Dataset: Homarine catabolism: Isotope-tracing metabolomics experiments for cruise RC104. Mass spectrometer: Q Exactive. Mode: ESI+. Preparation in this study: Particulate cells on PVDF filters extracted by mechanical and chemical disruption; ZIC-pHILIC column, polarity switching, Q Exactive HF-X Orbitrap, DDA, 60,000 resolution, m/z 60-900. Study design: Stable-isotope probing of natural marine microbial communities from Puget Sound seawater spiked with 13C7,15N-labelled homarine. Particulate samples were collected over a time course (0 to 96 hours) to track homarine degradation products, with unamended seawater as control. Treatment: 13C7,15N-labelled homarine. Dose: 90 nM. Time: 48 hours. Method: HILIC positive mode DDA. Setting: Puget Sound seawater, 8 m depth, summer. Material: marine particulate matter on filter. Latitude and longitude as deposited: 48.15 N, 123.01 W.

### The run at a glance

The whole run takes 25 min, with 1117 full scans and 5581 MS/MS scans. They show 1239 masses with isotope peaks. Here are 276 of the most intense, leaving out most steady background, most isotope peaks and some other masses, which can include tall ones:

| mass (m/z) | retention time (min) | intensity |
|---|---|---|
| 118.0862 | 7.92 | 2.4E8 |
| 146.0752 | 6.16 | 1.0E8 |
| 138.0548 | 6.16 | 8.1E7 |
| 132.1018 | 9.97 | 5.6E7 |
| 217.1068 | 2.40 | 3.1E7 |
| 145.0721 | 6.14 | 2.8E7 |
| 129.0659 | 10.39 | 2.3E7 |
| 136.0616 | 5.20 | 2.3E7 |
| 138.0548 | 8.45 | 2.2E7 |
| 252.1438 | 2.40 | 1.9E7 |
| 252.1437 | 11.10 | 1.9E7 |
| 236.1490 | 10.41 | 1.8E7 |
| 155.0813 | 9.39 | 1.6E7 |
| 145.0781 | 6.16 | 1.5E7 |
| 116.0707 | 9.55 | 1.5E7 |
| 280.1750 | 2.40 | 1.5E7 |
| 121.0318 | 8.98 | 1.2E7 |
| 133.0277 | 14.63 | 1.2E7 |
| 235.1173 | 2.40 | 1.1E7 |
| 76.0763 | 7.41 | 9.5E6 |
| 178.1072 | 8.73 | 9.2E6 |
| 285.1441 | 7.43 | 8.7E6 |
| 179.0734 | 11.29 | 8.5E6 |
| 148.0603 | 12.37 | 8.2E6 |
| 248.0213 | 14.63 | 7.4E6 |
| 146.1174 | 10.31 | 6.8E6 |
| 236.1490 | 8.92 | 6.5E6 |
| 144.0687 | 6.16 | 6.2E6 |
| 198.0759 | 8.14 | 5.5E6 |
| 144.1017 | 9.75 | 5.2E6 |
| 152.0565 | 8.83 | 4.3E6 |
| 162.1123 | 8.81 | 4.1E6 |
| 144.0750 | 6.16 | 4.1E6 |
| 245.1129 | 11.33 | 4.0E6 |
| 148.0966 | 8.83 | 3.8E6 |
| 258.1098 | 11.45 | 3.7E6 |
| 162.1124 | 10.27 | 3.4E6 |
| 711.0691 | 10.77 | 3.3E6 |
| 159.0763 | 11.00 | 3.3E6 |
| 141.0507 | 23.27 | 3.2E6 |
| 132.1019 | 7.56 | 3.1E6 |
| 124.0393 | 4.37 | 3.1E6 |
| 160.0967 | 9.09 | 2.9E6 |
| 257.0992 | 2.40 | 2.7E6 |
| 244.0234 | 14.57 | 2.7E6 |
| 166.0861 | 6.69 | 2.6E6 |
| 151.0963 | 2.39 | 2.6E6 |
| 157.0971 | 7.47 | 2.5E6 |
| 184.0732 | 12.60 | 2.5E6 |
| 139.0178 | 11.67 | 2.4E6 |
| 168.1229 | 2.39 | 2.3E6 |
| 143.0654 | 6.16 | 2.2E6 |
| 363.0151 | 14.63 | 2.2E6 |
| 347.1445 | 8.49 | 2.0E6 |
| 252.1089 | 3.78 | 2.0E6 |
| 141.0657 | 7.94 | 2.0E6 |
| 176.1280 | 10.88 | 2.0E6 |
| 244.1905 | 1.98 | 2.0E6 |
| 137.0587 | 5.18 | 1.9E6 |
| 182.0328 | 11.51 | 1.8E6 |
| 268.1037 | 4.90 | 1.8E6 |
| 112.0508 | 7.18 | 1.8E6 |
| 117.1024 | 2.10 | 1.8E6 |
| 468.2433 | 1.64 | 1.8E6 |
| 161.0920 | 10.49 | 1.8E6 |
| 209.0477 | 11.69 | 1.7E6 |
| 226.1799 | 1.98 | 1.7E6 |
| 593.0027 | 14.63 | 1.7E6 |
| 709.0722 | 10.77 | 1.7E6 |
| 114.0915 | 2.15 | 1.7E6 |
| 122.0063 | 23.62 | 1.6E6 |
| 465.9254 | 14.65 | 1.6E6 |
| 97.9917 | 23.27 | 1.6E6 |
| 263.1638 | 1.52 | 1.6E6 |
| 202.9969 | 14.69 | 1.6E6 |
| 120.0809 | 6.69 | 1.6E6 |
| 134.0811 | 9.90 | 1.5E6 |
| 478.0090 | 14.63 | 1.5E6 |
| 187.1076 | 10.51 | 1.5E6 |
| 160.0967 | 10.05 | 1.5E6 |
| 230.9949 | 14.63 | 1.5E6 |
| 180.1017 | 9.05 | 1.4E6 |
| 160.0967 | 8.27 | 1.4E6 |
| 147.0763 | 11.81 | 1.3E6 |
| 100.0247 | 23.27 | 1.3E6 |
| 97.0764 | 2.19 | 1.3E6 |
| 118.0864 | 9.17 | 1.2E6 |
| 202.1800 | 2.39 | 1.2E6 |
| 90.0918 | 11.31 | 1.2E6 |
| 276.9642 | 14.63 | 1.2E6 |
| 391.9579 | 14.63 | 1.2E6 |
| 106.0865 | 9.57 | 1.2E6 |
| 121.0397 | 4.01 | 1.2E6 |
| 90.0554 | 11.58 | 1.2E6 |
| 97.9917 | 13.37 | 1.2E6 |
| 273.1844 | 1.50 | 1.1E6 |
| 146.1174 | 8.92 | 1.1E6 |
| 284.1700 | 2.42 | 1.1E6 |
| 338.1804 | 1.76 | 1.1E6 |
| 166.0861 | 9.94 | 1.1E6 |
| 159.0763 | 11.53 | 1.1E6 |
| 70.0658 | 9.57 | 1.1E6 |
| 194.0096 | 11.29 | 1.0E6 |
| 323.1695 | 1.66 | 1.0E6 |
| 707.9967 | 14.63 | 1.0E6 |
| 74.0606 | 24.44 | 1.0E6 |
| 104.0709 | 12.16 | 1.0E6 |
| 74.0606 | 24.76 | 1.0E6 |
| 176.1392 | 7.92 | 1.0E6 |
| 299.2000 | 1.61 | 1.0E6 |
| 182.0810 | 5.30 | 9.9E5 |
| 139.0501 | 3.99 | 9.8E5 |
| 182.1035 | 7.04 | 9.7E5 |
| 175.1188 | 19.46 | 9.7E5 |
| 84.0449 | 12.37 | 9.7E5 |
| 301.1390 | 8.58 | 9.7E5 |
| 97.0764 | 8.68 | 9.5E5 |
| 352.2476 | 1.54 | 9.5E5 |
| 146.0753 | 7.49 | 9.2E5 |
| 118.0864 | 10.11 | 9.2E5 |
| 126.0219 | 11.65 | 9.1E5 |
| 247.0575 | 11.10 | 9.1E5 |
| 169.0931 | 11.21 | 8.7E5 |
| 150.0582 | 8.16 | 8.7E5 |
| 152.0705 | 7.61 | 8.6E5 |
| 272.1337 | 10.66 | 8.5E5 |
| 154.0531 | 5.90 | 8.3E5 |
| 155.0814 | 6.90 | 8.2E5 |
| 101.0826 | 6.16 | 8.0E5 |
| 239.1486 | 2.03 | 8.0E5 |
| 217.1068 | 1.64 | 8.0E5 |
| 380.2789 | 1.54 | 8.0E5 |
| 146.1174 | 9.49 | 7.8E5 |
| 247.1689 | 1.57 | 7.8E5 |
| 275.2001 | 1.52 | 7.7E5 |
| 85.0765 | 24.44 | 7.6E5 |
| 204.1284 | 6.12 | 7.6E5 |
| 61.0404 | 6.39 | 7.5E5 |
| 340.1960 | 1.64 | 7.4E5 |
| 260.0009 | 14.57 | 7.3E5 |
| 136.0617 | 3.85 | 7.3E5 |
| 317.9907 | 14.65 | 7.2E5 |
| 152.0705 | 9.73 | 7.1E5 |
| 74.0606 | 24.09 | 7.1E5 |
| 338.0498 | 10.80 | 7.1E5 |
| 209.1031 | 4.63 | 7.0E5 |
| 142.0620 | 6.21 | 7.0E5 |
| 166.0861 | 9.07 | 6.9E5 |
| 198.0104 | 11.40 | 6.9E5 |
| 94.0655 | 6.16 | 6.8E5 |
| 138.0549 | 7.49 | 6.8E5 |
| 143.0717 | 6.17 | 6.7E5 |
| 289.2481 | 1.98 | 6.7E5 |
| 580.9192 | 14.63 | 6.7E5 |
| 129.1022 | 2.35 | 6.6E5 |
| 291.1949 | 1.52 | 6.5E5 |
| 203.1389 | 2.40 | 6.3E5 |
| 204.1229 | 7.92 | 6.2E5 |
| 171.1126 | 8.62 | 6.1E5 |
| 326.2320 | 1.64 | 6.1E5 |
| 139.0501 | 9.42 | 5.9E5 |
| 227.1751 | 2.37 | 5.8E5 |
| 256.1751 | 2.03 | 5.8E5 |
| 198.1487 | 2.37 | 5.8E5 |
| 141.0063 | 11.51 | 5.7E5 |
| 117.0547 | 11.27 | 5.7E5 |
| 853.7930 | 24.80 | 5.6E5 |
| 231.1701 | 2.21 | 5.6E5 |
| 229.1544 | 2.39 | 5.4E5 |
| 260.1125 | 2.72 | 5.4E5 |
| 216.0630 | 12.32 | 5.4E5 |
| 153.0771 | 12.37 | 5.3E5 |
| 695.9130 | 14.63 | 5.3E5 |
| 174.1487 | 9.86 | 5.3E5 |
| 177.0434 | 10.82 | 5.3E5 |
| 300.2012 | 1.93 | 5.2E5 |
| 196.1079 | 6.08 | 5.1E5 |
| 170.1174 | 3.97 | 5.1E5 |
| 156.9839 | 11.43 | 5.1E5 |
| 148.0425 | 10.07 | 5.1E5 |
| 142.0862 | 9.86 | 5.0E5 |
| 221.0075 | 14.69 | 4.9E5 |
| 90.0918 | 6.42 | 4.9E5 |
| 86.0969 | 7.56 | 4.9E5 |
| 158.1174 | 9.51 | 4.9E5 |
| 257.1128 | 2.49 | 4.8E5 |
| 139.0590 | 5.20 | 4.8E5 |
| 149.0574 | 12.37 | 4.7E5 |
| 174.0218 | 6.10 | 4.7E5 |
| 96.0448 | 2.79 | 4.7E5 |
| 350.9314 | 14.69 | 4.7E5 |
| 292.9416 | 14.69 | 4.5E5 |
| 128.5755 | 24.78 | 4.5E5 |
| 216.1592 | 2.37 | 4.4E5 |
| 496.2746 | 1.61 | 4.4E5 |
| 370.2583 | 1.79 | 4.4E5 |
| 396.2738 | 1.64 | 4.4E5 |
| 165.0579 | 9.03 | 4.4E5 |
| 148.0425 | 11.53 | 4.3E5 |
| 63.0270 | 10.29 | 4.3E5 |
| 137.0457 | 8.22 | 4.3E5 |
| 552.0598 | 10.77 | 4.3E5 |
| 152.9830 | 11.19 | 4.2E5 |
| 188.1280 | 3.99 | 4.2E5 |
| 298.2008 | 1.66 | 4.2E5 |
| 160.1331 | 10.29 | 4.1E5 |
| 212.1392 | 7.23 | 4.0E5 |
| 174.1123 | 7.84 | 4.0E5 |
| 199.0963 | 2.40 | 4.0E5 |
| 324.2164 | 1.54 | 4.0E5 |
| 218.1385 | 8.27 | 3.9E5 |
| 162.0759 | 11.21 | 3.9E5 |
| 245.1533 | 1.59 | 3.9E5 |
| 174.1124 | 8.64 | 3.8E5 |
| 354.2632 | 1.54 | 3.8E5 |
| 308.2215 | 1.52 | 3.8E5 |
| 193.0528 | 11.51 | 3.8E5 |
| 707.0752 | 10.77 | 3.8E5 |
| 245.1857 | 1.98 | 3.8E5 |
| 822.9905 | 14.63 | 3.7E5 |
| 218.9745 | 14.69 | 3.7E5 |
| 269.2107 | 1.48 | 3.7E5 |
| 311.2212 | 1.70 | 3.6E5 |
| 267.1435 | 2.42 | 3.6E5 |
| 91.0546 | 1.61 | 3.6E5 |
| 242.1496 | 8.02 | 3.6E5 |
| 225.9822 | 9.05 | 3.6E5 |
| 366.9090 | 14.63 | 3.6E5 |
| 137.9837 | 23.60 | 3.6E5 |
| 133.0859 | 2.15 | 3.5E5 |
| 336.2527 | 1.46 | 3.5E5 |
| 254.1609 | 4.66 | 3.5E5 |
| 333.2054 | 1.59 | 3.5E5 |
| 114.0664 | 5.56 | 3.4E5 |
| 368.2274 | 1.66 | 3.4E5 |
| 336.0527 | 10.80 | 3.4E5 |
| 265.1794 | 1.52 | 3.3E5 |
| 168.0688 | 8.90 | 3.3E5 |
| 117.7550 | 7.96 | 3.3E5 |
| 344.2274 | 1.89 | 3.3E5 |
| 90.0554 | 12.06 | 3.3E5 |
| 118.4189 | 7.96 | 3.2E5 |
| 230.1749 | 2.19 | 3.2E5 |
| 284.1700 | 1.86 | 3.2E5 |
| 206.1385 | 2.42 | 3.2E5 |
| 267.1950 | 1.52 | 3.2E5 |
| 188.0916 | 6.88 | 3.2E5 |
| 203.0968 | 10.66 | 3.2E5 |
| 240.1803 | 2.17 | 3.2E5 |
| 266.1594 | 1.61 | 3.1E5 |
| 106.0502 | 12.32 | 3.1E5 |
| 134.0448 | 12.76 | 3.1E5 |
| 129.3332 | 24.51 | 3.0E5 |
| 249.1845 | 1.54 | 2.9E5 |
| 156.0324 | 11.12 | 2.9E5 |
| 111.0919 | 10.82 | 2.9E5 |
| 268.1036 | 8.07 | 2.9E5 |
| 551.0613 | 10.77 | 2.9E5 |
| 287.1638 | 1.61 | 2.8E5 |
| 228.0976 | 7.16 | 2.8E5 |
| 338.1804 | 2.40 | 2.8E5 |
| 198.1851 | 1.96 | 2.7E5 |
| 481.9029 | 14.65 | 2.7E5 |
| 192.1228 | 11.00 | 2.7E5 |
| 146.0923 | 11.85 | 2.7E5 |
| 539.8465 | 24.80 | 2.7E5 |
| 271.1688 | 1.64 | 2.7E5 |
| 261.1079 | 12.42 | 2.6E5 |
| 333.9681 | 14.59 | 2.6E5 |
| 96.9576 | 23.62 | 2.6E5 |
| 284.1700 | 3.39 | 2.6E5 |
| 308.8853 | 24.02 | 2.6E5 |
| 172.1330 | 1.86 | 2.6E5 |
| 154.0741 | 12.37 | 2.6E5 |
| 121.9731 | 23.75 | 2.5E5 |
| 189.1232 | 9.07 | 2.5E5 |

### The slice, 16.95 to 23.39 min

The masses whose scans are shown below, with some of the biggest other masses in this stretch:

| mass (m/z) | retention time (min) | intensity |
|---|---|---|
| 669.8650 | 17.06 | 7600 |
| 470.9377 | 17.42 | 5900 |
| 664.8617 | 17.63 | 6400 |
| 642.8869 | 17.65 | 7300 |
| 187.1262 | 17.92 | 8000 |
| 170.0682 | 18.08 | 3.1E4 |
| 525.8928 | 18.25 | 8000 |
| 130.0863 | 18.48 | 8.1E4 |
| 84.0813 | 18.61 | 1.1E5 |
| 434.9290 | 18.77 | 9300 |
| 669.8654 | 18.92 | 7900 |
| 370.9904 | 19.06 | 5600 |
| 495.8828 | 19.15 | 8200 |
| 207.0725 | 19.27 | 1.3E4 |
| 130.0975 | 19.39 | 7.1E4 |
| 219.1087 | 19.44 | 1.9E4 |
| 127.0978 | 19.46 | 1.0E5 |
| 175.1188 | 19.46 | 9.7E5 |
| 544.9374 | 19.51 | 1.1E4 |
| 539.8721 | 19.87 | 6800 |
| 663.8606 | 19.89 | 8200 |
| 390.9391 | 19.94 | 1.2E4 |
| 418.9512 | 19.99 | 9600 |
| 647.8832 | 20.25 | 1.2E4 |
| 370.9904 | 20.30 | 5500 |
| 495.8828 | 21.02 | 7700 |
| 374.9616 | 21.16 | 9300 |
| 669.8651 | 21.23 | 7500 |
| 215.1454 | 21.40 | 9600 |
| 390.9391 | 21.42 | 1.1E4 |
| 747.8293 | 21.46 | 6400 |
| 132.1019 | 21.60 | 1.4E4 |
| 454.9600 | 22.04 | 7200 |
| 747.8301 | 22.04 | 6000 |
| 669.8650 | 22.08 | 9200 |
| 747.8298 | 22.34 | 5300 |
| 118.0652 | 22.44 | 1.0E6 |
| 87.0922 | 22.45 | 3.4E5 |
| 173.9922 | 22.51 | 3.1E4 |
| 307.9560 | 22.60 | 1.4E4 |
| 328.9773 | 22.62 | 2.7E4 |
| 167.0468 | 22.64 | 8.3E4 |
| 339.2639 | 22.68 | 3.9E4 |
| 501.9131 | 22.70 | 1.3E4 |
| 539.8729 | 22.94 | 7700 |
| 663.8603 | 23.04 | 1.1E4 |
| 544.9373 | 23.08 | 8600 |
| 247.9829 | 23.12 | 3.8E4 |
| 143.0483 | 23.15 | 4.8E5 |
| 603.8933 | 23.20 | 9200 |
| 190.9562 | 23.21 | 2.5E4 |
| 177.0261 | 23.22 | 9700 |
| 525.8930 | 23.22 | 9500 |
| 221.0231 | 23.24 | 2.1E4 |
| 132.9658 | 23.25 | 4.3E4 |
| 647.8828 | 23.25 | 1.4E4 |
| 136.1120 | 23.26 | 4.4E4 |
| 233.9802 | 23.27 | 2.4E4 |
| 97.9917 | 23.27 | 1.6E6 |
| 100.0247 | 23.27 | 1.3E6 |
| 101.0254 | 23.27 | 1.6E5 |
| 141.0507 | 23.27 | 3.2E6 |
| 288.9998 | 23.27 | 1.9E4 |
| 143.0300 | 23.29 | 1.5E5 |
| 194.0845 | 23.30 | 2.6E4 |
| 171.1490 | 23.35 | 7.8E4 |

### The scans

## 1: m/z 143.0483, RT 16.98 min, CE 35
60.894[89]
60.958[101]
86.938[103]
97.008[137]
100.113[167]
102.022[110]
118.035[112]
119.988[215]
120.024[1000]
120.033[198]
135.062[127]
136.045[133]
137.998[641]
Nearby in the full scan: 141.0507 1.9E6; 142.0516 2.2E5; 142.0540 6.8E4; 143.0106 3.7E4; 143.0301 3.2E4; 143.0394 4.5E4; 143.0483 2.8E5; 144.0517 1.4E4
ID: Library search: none. No formula scored well. Mass differences fit C2H6O to 97.008.

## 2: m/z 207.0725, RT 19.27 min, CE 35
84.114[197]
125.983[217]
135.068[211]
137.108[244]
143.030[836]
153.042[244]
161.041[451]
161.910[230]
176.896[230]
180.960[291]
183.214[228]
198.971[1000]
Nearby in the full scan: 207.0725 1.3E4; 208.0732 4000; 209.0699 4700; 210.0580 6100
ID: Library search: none. No formula scored well. Mass differences fit 3 H2O to 153.042.

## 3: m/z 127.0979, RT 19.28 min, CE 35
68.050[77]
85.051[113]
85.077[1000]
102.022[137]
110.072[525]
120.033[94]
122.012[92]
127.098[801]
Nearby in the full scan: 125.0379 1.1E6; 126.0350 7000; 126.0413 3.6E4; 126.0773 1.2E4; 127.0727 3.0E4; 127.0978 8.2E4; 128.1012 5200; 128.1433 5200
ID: Ion C5H11N4+, likely [M+H]+ of C5H10N4; structure open.
Chance of each structure for C5H10N4 [M+H]+: 2-(3-cyanopropyl)guanidine, N#CCCCN=C(N)N, p=37%; not listed, p=63%
Fragment ions: 127.098 precursor; 110.072 C5H8N3+; 85.077 C4H9N2+; 68.050 C4H6N+

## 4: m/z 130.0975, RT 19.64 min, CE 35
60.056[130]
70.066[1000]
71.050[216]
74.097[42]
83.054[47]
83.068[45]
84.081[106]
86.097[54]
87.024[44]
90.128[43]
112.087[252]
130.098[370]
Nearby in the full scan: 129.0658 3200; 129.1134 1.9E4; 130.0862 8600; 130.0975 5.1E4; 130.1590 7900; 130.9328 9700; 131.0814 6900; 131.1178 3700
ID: Ion formula C5H12N3O+; adduct and structure open. May be an in-source fragment.
Fragment ions: 130.098 precursor; 112.087 C5H10N3+; 74.097 C4H12N+; 71.050 C4H7O+; 70.066 C4H8N+

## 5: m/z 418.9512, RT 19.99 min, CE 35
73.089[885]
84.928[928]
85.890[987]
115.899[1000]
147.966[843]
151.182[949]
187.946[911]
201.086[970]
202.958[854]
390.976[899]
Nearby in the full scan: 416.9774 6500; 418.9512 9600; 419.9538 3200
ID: Reads as inorganic or metal-containing ion.

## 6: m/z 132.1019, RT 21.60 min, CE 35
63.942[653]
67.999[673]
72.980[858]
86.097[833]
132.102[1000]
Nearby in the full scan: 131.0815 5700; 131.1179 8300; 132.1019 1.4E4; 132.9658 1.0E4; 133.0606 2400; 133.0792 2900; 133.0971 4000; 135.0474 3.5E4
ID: Ion C6H14NO2+, likely [M+H]+ of C6H13NO2; structure open. Some main peaks are unassigned, so the spectrum may be mixed.

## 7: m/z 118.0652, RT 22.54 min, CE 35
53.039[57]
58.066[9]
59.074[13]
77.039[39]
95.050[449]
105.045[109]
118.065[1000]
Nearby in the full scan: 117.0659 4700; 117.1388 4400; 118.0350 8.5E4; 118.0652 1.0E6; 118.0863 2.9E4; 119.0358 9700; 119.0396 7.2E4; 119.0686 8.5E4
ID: Tentative composition C8H8N+.

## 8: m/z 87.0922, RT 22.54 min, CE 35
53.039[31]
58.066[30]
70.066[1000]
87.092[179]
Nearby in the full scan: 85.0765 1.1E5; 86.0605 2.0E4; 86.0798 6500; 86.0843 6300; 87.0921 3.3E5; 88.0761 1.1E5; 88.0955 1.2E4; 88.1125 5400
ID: Ion C4H11N2+, likely [M+H]+ of C4H10N2; structure open.
Chance of each structure for C4H10N2 [M+H]+: 2-methylprop-1-ene-1,1-diamine, CC(C)=C(N)N, p=11%; 1-imino-2-methylpropan-2-amine, CC(C)(N)C=N, p=4%; but-3-ene-1,1-diamine, C=CCC(N)N, p=4%; 2-(methylideneamino)propan-2-amine, C=NC(C)(C)N, p=4%; pyrrolidin-3-amine, NC1CCNC1, p=3%; not listed, p=74%
Fragment ions: 87.092 precursor; 70.066 C4H8N+

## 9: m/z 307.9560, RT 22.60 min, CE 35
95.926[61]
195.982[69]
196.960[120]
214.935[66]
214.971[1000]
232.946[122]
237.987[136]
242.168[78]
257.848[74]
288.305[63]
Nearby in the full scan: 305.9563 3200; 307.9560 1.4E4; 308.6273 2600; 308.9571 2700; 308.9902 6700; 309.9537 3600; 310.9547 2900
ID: Reads as inorganic or metal-containing ion.

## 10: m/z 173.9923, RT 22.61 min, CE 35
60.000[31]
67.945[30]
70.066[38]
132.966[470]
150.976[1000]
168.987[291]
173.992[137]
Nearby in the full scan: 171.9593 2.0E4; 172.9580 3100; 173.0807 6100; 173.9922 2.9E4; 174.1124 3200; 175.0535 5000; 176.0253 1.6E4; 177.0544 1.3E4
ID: Reads as inorganic or metal-containing ion.

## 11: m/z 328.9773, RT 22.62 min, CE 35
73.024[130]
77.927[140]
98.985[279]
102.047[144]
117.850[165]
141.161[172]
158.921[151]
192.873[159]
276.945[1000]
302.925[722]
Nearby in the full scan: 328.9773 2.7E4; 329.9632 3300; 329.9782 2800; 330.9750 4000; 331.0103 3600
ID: Reads as inorganic or metal-containing ion.

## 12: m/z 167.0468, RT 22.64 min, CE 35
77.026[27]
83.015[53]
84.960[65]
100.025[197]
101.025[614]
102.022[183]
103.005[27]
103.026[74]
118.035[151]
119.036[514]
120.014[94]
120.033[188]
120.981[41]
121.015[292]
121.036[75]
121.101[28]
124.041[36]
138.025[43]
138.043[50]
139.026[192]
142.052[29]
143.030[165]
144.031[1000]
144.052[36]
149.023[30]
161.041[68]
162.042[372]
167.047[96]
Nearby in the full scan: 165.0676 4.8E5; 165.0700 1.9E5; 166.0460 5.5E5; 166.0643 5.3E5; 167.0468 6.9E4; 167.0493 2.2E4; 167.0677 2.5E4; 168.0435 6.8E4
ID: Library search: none. No formula scored well.

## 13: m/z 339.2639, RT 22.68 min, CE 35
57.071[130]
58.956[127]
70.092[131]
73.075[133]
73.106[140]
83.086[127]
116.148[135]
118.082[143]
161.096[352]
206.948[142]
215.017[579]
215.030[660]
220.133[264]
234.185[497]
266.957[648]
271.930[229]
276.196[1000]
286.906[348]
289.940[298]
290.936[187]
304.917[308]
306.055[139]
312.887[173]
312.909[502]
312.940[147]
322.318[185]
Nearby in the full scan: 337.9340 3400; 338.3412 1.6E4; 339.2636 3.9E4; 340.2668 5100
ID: Tentative composition C19H35N2O3+. Some main peaks are unassigned, so the spectrum may be mixed.

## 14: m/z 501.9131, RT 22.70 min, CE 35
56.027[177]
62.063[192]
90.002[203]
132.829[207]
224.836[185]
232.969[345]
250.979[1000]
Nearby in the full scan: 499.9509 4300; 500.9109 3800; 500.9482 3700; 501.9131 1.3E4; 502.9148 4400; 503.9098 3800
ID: Reads as inorganic or metal-containing ion.

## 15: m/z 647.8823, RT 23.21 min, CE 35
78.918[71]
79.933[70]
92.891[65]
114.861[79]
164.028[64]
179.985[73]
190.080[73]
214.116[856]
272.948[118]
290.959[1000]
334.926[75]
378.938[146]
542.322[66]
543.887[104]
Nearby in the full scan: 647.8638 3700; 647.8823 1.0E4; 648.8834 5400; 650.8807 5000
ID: Reads as inorganic or metal-containing ion.

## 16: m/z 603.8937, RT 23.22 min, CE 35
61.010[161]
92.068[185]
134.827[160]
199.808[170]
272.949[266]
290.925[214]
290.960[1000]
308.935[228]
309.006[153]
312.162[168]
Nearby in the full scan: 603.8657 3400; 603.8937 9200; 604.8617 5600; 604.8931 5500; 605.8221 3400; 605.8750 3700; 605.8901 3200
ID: Reads as inorganic or metal-containing ion.

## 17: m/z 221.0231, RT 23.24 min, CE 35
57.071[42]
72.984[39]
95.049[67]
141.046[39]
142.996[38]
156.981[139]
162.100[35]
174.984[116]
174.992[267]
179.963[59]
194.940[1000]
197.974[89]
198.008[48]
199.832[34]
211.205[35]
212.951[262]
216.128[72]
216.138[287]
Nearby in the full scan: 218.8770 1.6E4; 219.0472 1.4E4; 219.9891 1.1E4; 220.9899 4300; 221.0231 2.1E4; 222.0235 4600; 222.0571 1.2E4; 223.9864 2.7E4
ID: Reads as inorganic or metal-containing ion.

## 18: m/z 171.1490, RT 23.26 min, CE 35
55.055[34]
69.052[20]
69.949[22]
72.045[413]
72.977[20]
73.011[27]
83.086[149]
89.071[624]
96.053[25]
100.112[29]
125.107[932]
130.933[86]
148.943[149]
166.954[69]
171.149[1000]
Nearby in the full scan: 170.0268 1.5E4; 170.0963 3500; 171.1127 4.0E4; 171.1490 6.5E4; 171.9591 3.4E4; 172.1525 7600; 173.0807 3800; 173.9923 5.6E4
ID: Ion C9H19N2O+, likely [M+H]+ of C9H18N2O; structure open. A better scan would help confirm this.
Chance of each structure for C9H18N2O [M+H]+: 3-Cyclohexyl-1,1-dimethylurea, CN(C)C(=O)NC1CCCCC1, p=14%; not listed, p=86%
Fragment ions: 171.149 precursor; 125.107 C7H13N2+; 89.071 C3H9N2O+; 83.086 C6H11+; 72.045 C3H6NO+

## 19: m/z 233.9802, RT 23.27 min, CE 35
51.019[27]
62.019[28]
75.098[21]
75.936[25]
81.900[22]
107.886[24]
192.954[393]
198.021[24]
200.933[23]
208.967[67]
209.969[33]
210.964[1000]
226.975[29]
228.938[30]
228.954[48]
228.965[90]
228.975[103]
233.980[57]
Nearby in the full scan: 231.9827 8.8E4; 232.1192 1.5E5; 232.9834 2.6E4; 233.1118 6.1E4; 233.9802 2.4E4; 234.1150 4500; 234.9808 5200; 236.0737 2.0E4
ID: Reads as inorganic or metal-containing ion.

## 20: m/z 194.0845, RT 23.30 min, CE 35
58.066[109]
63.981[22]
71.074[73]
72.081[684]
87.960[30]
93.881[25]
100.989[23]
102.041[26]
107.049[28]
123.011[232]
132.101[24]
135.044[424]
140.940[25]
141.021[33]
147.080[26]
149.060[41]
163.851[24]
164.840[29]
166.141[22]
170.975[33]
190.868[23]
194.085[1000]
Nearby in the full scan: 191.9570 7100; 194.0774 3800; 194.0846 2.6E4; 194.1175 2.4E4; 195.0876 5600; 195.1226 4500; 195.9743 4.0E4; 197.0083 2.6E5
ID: Ion formula C7H16NO3S+; adduct and structure open. This ion alone may not settle the call.
Fragment ions: 194.085 precursor; 123.011 C3H7O3S+; 107.049 C7H7O+; 72.081 C4H10N+; 58.066 C3H8N+

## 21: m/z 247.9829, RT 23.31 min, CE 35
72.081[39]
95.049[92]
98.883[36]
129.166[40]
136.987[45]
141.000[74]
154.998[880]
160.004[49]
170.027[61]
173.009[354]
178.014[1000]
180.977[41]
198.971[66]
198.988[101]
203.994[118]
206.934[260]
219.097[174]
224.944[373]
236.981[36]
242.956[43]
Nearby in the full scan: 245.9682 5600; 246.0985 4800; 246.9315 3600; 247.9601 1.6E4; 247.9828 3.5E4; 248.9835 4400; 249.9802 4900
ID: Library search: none. No formula scored well. Mass differences fit CO2 to 203.994. Low-mass fragments fit 173.009 C6H5O6+.

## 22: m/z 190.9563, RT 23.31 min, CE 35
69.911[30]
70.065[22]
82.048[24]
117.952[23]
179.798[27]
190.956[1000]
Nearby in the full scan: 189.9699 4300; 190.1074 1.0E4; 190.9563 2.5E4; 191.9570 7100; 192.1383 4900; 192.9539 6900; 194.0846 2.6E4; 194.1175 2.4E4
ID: Reads as inorganic or metal-containing ion.

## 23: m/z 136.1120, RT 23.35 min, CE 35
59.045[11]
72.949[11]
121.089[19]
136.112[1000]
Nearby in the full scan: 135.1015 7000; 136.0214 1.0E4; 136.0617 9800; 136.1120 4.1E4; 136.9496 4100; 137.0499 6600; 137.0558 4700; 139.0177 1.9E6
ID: Ion formula C9H14N+; adduct and structure open.

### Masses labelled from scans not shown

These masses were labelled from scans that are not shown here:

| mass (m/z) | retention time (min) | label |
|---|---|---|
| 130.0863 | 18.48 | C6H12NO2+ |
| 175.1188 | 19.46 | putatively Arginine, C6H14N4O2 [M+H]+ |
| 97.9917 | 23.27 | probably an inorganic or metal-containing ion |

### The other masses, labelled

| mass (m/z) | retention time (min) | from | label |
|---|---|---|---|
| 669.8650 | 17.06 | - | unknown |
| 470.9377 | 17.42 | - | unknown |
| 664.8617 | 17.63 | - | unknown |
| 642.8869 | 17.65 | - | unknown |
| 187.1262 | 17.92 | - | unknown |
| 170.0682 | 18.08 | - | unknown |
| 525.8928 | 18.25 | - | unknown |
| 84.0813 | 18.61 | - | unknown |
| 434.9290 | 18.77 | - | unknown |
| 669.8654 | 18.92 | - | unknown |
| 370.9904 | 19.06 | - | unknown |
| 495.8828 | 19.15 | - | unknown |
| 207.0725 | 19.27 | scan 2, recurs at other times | unknown (perhaps background, or a peak's tail) |
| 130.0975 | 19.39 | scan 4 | C5H12N3O+ |
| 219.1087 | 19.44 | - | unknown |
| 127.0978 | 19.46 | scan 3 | probably C5H10N4 [M+H]+ |
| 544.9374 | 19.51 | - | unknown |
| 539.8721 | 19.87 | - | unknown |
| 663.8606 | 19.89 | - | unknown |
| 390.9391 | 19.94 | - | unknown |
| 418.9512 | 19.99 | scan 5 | probably an inorganic or metal-containing ion |
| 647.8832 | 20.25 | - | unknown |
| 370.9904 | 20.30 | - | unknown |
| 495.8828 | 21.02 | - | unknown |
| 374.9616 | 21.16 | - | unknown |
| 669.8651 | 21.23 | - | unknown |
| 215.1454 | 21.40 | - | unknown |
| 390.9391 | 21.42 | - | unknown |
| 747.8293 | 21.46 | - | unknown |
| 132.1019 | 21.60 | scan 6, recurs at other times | probably C6H13NO2 [M+H]+ (the spectrum may be mixed) (perhaps background, or a peak's tail) |
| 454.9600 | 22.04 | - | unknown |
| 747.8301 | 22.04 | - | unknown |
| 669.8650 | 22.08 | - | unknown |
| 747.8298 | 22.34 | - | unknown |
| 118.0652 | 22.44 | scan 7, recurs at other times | tentatively C8H8N+ (perhaps background, or a peak's tail) |
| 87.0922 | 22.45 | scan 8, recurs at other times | probably C4H10N2 [M+H]+ (perhaps background, or a peak's tail) |
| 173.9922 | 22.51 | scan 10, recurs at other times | probably an inorganic or metal-containing ion (perhaps background, or a peak's tail) |
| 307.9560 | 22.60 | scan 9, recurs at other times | probably an inorganic or metal-containing ion (perhaps background, or a peak's tail) |
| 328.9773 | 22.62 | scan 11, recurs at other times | probably an inorganic or metal-containing ion (perhaps background, or a peak's tail) |
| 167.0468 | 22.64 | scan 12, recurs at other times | unknown (perhaps background, or a peak's tail) |
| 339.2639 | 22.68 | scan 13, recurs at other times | tentatively C19H35N2O3+ (the spectrum may be mixed) (perhaps background, or a peak's tail) |
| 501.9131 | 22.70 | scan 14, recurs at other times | probably an inorganic or metal-containing ion (perhaps background, or a peak's tail) |
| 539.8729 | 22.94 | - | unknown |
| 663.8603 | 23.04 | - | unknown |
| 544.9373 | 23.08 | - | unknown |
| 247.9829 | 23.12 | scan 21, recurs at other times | unknown (perhaps background, or a peak's tail) |
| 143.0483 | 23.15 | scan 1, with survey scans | probably an isotope peak of 141.0507 |
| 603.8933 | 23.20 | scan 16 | probably an inorganic or metal-containing ion |
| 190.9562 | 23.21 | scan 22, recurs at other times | probably an inorganic or metal-containing ion (perhaps background, or a peak's tail) |
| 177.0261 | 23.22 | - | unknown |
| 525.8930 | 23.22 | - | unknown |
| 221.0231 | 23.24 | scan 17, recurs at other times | probably an inorganic or metal-containing ion (perhaps background, or a peak's tail) |
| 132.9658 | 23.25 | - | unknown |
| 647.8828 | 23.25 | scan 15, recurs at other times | probably an inorganic or metal-containing ion (perhaps background, or a peak's tail) |
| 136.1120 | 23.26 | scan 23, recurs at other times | probably C9H14N+ (perhaps background, or a peak's tail) |
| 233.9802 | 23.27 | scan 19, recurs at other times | probably an inorganic or metal-containing ion (perhaps background, or a peak's tail) |
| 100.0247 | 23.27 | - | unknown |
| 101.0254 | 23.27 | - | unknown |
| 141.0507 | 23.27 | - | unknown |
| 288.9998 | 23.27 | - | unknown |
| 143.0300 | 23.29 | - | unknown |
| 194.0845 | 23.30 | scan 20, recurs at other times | probably C7H16NO3S+ (perhaps background, or a peak's tail) |
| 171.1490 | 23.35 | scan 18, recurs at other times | probably C9H18N2O [M+H]+ (perhaps background, or a peak's tail) |